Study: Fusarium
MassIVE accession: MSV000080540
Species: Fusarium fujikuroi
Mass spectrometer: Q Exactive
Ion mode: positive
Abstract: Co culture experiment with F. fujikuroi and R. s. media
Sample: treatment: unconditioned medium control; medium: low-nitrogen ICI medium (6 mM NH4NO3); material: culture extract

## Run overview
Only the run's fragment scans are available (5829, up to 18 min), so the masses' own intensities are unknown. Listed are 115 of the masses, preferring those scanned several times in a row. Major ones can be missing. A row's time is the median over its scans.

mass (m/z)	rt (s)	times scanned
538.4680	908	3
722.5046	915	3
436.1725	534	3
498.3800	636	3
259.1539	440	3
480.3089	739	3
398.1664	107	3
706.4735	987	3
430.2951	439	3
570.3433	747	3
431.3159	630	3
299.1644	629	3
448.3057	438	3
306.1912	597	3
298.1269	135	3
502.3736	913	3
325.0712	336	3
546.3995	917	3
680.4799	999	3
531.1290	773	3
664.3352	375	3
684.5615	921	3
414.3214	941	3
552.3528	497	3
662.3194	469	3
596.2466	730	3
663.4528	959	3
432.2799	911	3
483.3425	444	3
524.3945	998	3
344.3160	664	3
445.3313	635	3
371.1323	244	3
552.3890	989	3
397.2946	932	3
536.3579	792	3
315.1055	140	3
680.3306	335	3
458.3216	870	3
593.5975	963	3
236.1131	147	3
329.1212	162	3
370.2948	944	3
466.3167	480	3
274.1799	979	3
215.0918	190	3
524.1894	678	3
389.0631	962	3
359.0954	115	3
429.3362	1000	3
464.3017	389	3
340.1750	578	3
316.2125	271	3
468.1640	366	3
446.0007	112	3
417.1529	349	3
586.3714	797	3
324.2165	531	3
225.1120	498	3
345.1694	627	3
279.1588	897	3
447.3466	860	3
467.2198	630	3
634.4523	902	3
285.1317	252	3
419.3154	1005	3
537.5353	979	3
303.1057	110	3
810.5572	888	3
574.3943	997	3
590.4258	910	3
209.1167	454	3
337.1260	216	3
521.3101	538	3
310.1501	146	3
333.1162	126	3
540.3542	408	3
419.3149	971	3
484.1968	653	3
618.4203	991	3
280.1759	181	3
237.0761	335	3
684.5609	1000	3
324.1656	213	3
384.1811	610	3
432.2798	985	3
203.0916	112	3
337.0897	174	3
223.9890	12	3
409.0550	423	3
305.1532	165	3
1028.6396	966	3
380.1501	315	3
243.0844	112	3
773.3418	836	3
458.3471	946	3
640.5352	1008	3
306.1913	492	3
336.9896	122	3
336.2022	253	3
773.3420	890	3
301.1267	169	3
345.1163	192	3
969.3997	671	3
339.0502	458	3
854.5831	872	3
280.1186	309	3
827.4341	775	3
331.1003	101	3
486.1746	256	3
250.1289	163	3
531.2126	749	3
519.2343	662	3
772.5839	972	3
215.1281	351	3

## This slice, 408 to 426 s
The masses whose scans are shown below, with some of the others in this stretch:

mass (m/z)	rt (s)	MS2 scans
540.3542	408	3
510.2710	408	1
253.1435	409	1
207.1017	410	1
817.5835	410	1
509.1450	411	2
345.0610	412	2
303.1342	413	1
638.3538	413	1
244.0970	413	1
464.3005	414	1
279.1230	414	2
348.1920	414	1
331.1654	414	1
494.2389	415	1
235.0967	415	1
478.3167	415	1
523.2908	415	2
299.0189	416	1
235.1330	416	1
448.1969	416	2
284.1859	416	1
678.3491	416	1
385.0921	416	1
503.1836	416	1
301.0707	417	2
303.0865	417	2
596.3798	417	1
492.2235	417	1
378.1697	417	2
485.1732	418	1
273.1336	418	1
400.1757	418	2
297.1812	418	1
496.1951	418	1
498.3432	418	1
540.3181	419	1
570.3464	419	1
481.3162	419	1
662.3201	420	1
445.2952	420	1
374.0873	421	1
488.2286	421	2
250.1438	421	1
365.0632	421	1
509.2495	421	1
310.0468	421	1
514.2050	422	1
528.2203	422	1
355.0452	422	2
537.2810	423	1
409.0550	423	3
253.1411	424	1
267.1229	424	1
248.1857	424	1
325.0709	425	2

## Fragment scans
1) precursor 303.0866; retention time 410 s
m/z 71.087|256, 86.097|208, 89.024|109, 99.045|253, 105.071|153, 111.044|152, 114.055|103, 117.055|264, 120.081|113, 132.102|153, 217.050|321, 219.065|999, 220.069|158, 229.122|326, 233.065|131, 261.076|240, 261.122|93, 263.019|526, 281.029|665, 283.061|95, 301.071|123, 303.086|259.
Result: By mass alone: 120.081 C8H10N+, 117.055 C5H9O3+, 114.055 C5H8NO2+, 111.044 C6H7O2+, 105.071 C8H9+, 99.045 C5H7O2+, 89.024 C3H5O3+, 86.097 C5H12N+, 71.087 C5H11+. Commonly read as 86.097 (leucine or isoleucine immonium), though other structures fit.

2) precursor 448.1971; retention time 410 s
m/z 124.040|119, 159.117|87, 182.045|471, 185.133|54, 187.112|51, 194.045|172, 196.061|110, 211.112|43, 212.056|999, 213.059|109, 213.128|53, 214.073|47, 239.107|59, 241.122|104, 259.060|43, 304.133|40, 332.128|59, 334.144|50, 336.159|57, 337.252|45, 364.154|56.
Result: Tentative formulas, best first: C23H30NO8+, score 0.73. Assuming C23H30NO8+: assigned ions: 364.154 C22H22NO4+, 336.159 C21H22NO3+, 334.144 C21H20NO3+, 332.128 C21H18NO3+, 304.133 C20H18NO2+, 259.060 C14H11O5+, 241.122 C16H17O2+, 239.107 C16H15O2+, 214.073 C9H12NO5+, 213.128 C15H17O+, 212.056 C9H10NO5+, 211.112 C15H15O+, 196.061 C9H10NO4+, 194.045 C9H8NO4+, 187.112 C13H15O+, 185.133 C14H17+, 182.045 C8H8NO4+, 159.117 C12H15+.

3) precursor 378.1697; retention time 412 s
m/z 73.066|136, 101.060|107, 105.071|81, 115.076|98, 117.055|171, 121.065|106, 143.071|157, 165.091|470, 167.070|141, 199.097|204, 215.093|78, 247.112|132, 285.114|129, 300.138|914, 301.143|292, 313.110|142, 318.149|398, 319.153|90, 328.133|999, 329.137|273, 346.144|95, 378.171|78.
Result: Best ion formula, uncertain: C23H24NO4+. (p = 0.82).
Fragment ions:
73.066 = C4H9O+
101.060 = C5H9O2+
105.071 = C8H9+
115.076 = C6H11O2+
117.055 = C5H9O3+
121.065 = C8H9O+
143.071 = C7H11O3+
165.091 = C10H13O2+
167.070 = C9H11O3+
199.097 = C10H15O4+
247.112 = C18H15O+
285.114 = C17H17O4+
300.138 = C21H18NO+
313.110 = C21H15NO2+•
318.149 = C21H20NO2+
328.133 = C22H18NO2+
346.144 = C22H20NO3+
378.171 = C23H24NO4+ (precursor)

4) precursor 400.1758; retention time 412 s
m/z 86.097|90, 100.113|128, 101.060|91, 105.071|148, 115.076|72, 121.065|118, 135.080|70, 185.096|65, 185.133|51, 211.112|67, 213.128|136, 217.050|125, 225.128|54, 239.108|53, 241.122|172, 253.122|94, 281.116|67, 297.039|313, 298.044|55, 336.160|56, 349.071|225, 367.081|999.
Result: Likely formula C22H25NO6 ([M+H]+, ion C22H26NO6+). Some main peaks are unassigned, so the spectrum may be mixed.

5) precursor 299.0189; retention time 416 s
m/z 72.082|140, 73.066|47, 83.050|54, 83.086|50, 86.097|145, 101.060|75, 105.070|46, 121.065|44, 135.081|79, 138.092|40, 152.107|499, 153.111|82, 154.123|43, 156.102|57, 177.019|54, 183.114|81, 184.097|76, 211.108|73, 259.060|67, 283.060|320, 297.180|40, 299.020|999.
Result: By mass alone: 101.060 C5H9O2+, 86.097 C5H12N+, 83.086 C6H11+, 83.050 C5H7O+, 73.066 C4H9O+, 72.082 C4H10N+. Commonly read as 86.097 (leucine or isoleucine immonium), though other structures fit.

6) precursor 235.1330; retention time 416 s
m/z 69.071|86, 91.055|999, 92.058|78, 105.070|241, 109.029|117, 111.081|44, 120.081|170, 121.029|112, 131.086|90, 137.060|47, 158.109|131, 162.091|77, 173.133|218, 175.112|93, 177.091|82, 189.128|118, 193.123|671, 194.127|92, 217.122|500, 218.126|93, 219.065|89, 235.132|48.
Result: Precursor ion composition C14H19O3+; no structure assigned.
Fragment ions:
69.071 = C5H9+
91.055 = C7H7+
105.070 = C8H9+
109.029 = C6H5O2+
111.081 = C7H11O+
121.029 = C7H5O2+
131.086 = C10H11+
137.060 = C8H9O2+
158.109 = C12H14+•
173.133 = C13H17+
175.112 = C12H15O+
177.091 = C11H13O2+
189.128 = C13H17O+
193.123 = C12H17O2+
217.122 = C14H17O2+
235.132 = C14H19O3+ (precursor)

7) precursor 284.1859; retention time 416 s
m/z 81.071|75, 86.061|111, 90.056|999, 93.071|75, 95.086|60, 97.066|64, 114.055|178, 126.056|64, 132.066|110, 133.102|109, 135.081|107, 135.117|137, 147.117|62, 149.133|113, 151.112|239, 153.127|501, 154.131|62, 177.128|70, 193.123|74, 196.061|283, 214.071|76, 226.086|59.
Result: Composition C15H26NO4+; not identified further. (p = 0.99). Class: Carboxylic acids and derivatives.
Fragment ions:
81.071 = C6H9+
86.061 = C4H8NO+
90.056 = C3H8NO2+
93.071 = C7H9+
95.086 = C7H11+
97.066 = C6H9O+
114.055 = C5H8NO2+
126.056 = C6H8NO2+
132.066 = C5H10NO3+
133.102 = C10H13+
135.081 = C9H11O+
135.117 = C10H15+
147.117 = C11H15+
149.133 = C11H17+
151.112 = C10H15O+
153.127 = C10H17O+
177.128 = C12H17O+
193.123 = C12H17O2+

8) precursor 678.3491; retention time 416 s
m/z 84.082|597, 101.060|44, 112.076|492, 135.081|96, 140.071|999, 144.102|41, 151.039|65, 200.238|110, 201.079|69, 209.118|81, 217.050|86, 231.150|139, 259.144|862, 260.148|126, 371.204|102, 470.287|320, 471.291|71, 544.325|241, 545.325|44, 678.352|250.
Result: By mass alone: 140.071 C7H10NO2+, 112.076 C6H10NO+, 84.082 C5H10N+. Commonly read as 84.082 (lysine or pipecolate immonium), though other structures fit.

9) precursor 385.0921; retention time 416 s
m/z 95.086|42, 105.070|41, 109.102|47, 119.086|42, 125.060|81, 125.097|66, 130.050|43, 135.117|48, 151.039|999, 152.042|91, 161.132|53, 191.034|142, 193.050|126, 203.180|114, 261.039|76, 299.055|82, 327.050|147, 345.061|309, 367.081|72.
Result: Likely formula C20H16O8 ([M+H]+, ion C20H17O8+). (p = 0.95). Class: Benzene and substituted derivatives.
Fragment ions:
105.070 = C8H9+
119.086 = C9H11+
125.060 = C7H9O2+
151.039 = C8H7O3+
191.034 = C10H7O4+
193.050 = C10H9O4+
261.039 = C13H9O6+
299.055 = C16H11O6+
327.050 = C17H11O7+
345.061 = C17H13O8+
367.081 = C20H15O7+
Possible structures for C20H16O8 [M+H]+ (probability):
0.18 SEK 15, Cc1cc(O)cc(O)c1C(=O)c1c(O)cc(O)cc1Cc1cc(O)cc(=O)o1
0.82 something else

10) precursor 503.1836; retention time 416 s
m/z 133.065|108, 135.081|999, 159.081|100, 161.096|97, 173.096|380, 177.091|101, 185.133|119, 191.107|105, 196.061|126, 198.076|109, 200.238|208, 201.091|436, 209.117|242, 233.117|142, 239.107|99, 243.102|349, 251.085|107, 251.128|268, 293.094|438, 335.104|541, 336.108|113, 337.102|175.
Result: By mass alone: 135.081 C9H11O+. Tentative formulas, best first: C25H31N2O7S+, score 0.18.

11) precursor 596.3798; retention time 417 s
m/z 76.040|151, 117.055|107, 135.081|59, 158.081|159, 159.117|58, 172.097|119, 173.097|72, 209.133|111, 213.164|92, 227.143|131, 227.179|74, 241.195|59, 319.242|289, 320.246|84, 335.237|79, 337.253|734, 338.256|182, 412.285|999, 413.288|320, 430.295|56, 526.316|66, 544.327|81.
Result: By mass alone: 159.117 C12H15+, 135.081 C9H11O+, 117.055 C5H9O3+, 76.040 C2H6NO2+.

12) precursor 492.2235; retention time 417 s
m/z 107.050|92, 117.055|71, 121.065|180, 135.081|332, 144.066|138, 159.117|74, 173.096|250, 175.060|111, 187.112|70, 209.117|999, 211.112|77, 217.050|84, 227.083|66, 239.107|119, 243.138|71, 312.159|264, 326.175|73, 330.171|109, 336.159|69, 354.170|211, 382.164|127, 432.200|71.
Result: Mass differences fit C6H10O5 to 330.171. Tentative formulas, best first: C25H34NO9+, score 0.71. Top candidate: [M+NH4]+ of C25H30O9. Assuming C25H34NO9+: assigned product ions: 354.170 C21H24NO4+, 330.171 C19H24NO4+, 326.175 C20H24NO3+, 312.159 C19H22NO3+, 243.138 C16H19O2+, 239.107 C16H15O2+, 217.050 C12H9O4+, 211.112 C15H15O+, 209.117 C12H17O3+, 187.112 C13H15O+, 175.060 C7H11O5+, 173.096 C12H13O+, 159.117 C12H15+, 135.081 C9H11O+, 121.065 C8H9O+, 117.055 C5H9O3+, 107.050 C7H7O+.

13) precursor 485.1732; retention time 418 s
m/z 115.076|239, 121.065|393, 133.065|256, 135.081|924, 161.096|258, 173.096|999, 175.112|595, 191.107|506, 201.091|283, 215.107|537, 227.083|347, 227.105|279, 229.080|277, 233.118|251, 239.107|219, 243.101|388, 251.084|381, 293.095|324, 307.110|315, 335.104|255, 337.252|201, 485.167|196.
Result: By mass alone: 135.081 C9H11O+, 121.065 C8H9O+, 115.076 C6H11O2+.

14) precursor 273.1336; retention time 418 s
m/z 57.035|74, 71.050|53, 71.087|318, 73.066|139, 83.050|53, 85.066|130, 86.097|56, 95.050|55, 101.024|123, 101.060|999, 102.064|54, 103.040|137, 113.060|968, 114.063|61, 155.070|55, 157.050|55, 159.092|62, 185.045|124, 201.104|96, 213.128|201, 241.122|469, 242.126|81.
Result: Best ion formula, uncertain: C13H21O6+. Another ion of the same compound would help confirm this. (p = 0.73).
Fragment ions:
57.035 = C3H5O+
71.050 = C4H7O+
71.087 = C5H11+
73.066 = C4H9O+
83.050 = C5H7O+
85.066 = C5H9O+
95.050 = C6H7O+
101.024 = C4H5O3+
101.060 = C5H9O2+
103.040 = C4H7O3+
113.060 = C6H9O2+
155.070 = C8H11O3+
157.050 = C7H9O4+
185.045 = C8H9O5+

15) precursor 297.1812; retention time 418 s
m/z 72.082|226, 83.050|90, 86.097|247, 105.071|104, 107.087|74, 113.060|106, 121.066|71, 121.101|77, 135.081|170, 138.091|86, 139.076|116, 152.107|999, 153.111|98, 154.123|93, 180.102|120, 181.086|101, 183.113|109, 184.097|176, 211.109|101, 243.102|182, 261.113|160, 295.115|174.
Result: Best ion formula, uncertain: C15H25N2O4+. The call may need more than this one scan. (p = 0.70).
Fragment ions:
72.082 = C4H10N+
83.050 = C5H7O+
86.097 = C5H12N+
105.071 = C8H9+
107.087 = C8H11+
113.060 = C6H9O2+
121.066 = C8H9O+
121.101 = C9H13+
135.081 = C9H11O+
138.091 = C8H12NO+
139.076 = C8H11O2+
152.107 = C9H14NO+
154.123 = C9H16NO+
180.102 = C10H14NO2+
181.086 = C10H13O3+
183.113 = C9H15N2O2+
184.097 = C9H14NO3+
211.109 = C10H15N2O3+

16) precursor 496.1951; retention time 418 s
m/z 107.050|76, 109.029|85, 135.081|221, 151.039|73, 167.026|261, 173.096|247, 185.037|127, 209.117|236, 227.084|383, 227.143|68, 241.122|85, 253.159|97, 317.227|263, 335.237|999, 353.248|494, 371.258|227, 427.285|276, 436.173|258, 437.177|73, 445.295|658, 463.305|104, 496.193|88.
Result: Reads as calcium adduct ion (CaC18H36N2O11+). (p = 0.55)

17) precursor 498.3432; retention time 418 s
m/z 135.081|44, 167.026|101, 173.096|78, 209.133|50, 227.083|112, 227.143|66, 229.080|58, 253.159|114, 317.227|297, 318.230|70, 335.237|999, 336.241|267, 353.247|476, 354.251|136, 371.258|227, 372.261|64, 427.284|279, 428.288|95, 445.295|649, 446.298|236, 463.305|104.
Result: Likely formula C27H44O7 ([M+NH4]+, ion C27H48NO7+). (p = 0.93). Class: Steroids and steroid derivatives.
Fragment ions:
135.081 = C9H11O+
173.096 = C12H13O+
209.133 = C16H17+
227.143 = C16H19O+
253.159 = C18H21O+
335.237 = C24H31O+
353.247 = C24H33O2+
371.258 = C24H35O3+
427.284 = C27H39O4+
445.295 = C27H41O5+
463.305 = C27H43O6+
Possible structures for C27H44O7 [M+NH4]+ (probability):
0.20 CC(CCC(=O)OCC(O)CO)C1CCC2C3C(=O)CC4CC(O)CCC4(C)C3CC(O)C12C (in silico)
0.80 something else

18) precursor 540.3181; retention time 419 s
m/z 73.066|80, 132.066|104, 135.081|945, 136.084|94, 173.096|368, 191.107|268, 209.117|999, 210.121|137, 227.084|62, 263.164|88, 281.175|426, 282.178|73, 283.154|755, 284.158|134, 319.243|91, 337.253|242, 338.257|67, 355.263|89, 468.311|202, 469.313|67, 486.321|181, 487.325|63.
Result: By mass alone: 135.081 C9H11O+, 132.066 C5H10NO3+, 73.066 C4H9O+.

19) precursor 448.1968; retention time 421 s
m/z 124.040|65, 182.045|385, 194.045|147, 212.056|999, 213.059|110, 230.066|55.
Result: Tentative formulas, best first: C23H30NO8+, score 0.82. Assuming C23H30NO8+: fragments: 230.066 C9H12NO6+, 212.056 C9H10NO5+, 194.045 C9H8NO4+, 182.045 C8H8NO4+.

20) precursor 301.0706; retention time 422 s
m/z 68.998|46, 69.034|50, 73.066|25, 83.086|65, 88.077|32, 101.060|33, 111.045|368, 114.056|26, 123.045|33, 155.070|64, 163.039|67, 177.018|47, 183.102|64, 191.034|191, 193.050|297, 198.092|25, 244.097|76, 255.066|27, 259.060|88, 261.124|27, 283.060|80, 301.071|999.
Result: Composition C16H13O6+; not identified further. (p = 0.99).
Fragment ions:
68.998 = C3HO2+
69.034 = C4H5O+
111.045 = C6H7O2+
123.045 = C7H7O2+
163.039 = C9H7O3+
177.018 = C9H5O4+
191.034 = C10H7O4+
193.050 = C10H9O4+
255.066 = C15H11O4+
259.060 = C14H11O5+
283.060 = C16H11O5+
301.071 = C16H13O6+ (precursor)

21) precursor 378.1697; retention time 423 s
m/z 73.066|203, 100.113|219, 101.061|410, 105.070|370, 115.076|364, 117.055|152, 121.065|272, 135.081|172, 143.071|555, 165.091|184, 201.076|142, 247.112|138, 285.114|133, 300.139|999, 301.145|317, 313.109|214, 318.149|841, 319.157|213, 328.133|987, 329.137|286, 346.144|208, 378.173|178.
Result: Best ion formula, uncertain: C23H24NO4+. (p = 0.82).
Fragment ions:
73.066 = C4H9O+
100.113 = C6H14N+
101.061 = C5H9O2+
105.070 = C8H9+
115.076 = C6H11O2+
117.055 = C5H9O3+
121.065 = C8H9O+
135.081 = C9H11O+
143.071 = C7H11O3+
165.091 = C10H13O2+
247.112 = C18H15O+
285.114 = C17H17O4+
300.139 = C21H18NO+
318.149 = C21H20NO2+
319.157 = C21H21NO2+•
328.133 = C22H18NO2+
346.144 = C22H20NO3+
378.173 = C23H24NO4+ (precursor)

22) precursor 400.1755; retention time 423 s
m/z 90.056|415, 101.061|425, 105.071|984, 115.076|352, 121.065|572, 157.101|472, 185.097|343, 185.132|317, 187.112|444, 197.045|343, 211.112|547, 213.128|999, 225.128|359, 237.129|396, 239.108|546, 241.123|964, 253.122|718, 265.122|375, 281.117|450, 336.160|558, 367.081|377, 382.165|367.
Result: Likely formula C22H25NO6 ([M+H]+, ion C22H26NO6+). (p = 0.76).
Fragment ions:
90.056 = C3H8NO2+
101.061 = C5H9O2+
105.071 = C8H9+
115.076 = C6H11O2+
121.065 = C8H9O+
157.101 = C12H13+
185.097 = C13H13O+
187.112 = C13H15O+
197.045 = C9H9O5+
211.112 = C15H15O+
213.128 = C15H17O+
225.128 = C16H17O+
237.129 = C17H17O+
239.108 = C16H15O2+
241.123 = C16H17O2+
253.122 = C17H17O2+
265.122 = C18H17O2+
281.117 = C18H17O3+
336.160 = C21H22NO3+
382.165 = C22H24NO5+

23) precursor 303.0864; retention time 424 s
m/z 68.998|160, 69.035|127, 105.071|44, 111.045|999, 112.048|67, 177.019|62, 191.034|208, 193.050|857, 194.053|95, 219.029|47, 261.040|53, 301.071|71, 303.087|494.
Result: Likely formula C16H14O6 ([M+H]+, ion C16H15O6+). (p = 0.90).
Fragment ions:
68.998 = C3HO2+
69.035 = C4H5O+
105.071 = C8H9+
111.045 = C6H7O2+
177.019 = C9H5O4+
191.034 = C10H7O4+
193.050 = C10H9O4+
219.029 = C11H7O5+
261.040 = C13H9O6+
303.087 = C16H15O6+ (precursor)

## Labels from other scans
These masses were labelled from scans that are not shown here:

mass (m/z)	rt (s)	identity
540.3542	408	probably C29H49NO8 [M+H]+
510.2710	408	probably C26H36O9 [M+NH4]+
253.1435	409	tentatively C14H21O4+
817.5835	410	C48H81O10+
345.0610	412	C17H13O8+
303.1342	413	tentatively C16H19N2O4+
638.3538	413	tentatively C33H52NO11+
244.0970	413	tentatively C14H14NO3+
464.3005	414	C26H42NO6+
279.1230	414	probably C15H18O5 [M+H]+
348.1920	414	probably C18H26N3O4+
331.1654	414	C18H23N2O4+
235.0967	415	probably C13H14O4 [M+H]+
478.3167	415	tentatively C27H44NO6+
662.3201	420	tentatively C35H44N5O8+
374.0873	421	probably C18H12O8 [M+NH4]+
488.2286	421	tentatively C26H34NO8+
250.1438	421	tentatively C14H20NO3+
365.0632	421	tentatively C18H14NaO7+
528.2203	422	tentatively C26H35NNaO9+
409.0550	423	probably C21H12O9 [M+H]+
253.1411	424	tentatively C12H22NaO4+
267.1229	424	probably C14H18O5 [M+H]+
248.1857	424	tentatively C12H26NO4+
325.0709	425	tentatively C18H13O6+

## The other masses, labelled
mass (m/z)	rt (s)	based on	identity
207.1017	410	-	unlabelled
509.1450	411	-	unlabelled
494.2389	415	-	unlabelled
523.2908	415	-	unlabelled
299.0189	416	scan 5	unlabelled
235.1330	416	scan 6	C14H19O3+
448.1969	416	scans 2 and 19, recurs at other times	unlabelled (perhaps background, or a peak's tail)
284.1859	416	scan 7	C15H26NO4+
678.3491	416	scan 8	unlabelled
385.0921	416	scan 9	probably C20H16O8 [M+H]+
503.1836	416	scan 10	unlabelled
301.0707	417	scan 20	C16H13O6+
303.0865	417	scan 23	probably C16H14O6 [M+H]+
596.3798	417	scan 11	unlabelled
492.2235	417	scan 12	unlabelled
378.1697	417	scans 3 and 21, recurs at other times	tentatively C23H24NO4+ (perhaps background, or a peak's tail)
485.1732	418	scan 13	unlabelled
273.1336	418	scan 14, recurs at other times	tentatively C13H21O6+ (perhaps background, or a peak's tail)
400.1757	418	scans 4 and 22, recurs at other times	probably C22H25NO6 [M+H]+ (the spectrum may be mixed) (perhaps background, or a peak's tail)
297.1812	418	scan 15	tentatively C15H25N2O4+
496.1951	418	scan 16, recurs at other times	probably a calcium adduct ion (perhaps background, or a peak's tail)
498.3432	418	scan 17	probably C27H44O7 [M+NH4]+
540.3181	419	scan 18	unlabelled
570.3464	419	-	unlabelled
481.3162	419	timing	probably [M+H]+ of the molecule that gives 498.3432 (C27H44O7)
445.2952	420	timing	probably [M+H-2H2O]+ of the molecule that gives 498.3432 (C27H44O7)
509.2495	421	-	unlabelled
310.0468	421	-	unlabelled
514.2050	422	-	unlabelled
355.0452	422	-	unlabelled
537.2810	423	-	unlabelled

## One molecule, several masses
- At 418 s, 3 masses probably come from one molecule, C27H44O7: 498.3432 [M+NH4]+, 481.3162 [M+H]+ and 445.2952 [M+H-2H2O]+.